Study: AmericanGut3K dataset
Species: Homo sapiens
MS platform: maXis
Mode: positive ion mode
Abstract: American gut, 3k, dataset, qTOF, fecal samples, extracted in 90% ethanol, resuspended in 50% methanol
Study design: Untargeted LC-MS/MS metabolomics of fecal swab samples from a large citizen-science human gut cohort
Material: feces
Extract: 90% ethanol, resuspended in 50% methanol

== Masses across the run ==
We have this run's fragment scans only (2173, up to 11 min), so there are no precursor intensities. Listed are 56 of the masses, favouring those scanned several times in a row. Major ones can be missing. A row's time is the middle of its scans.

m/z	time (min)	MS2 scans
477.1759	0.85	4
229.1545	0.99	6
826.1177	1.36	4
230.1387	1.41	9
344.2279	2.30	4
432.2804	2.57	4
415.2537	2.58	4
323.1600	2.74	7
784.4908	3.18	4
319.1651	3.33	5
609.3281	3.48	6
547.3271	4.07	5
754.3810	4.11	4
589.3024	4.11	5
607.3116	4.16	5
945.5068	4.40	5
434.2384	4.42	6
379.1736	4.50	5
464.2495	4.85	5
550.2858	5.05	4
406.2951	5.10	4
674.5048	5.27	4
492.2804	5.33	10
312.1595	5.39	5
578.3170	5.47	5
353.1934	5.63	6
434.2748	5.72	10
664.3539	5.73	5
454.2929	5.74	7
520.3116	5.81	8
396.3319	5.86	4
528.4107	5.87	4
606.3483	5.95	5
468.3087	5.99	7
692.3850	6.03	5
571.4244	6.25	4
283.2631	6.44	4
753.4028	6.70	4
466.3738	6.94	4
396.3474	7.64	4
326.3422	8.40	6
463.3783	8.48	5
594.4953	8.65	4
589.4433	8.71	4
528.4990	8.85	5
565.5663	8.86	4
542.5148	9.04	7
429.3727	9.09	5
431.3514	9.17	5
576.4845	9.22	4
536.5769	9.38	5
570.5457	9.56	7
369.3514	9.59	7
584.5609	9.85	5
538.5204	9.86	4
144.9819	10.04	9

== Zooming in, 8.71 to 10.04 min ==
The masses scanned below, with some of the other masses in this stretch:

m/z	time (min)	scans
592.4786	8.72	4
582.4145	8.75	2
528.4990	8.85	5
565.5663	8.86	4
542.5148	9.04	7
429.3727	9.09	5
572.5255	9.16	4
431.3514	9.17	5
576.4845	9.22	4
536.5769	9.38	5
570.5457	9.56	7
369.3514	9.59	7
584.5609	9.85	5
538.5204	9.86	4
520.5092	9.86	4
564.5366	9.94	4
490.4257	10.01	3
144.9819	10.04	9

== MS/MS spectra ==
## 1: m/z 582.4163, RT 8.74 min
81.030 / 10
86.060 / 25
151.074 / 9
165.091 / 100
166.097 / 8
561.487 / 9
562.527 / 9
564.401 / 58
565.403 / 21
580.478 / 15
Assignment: Ion formula probably C36H56NO5+.
Peak assignments:
- m/z 86.060 C4H8NO+
- m/z 151.074 C9H11O2+
- m/z 165.091 C10H13O2+
- m/z 564.401 C36H54NO4+ (H2O lost)

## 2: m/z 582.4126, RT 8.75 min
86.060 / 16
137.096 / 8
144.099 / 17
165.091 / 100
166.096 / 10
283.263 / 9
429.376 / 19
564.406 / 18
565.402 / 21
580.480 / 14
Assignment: Low-mass fragments fit 137.096 C9H13O+, 86.060 C4H8NO+. No confident formula. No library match.

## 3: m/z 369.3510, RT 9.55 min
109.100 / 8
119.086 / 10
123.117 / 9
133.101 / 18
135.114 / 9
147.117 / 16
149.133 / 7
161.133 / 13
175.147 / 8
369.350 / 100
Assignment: Ion formula C27H45+; adduct and structure open.
Peak assignments:
- m/z 109.100 C8H13+
- m/z 119.086 C9H11+
- m/z 123.117 C9H15+
- m/z 133.101 C10H13+
- m/z 147.117 C11H15+
- m/z 161.133 C12H17+
- m/z 175.147 C13H19+
- m/z 369.350 C27H45+ (precursor)

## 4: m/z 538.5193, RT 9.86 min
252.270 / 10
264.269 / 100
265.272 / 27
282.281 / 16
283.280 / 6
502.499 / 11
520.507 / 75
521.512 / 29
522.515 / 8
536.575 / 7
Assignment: [M+H]+ of Cer 18:1;O2/16:0, C34H67NO3; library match, given at the level the spectrum supports. Double-bond positions are not determined.
Peak assignments:
- m/z 264.269 C18H34N+
- m/z 502.499 C34H64NO+ (2 H2O lost)
- m/z 520.507 C34H66NO2+ (H2O lost)

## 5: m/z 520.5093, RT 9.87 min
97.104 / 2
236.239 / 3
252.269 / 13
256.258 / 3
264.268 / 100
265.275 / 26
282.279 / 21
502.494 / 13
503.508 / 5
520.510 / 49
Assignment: Appears at about the same time as scan 4, and together they fit one molecule, C34H67NO3, as [M+H]+ there and [M+H-H2O]+ here. The ion is then C34H66NO2+.
Peak assignments:
- m/z 252.269 C17H34N+
- m/z 264.268 C18H34N+
- m/z 282.279 C18H36NO+
- m/z 520.510 C34H66NO2+ (precursor)

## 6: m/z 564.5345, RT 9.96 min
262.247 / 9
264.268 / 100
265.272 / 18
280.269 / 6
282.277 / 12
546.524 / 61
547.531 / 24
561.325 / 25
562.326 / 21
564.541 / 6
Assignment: Cer 18:1;O2/18:1, C36H69NO3, [M+H]+; ceramide by its class-specific fragments.
Peak assignments:
- m/z 264.268 C18H34N+
- m/z 546.524 C36H68NO2+ (H2O lost)

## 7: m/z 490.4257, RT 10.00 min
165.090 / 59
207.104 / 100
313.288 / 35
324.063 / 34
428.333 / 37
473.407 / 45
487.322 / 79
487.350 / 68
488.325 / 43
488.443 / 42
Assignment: Ion formula probably C31H56NO3+. Much of the strong signal is not assigned to this ion.

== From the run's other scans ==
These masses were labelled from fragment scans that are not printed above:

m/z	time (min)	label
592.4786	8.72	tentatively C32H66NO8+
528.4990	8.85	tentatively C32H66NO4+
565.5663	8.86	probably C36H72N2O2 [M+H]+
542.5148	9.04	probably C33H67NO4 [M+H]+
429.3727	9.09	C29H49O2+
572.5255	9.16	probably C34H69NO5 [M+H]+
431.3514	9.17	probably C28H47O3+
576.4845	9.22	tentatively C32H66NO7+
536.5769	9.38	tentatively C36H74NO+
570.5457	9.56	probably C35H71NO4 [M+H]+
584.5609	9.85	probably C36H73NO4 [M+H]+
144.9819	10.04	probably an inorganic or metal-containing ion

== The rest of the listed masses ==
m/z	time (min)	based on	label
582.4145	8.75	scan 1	tentatively C36H56NO5+
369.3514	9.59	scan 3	C27H45+
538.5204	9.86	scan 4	putatively Cer 18:1;O2/16:0, C34H67NO3 [M+H]+
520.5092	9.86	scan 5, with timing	probably [M+H-H2O]+ of the molecule that gives 538.5204 (putatively Cer 18:1;O2/16:0)
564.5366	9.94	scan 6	Cer 18:1;O2/18:1, C36H69NO3 [M+H]+
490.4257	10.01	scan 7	tentatively C31H56NO3+ (the spectrum may be mixed)

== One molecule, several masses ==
- At 9.86 min, 2 masses probably come from one molecule, putatively Cer 18:1;O2/16:0 (C34H67NO3): 538.5204 [M+H]+ and 520.5092 [M+H-H2O]+.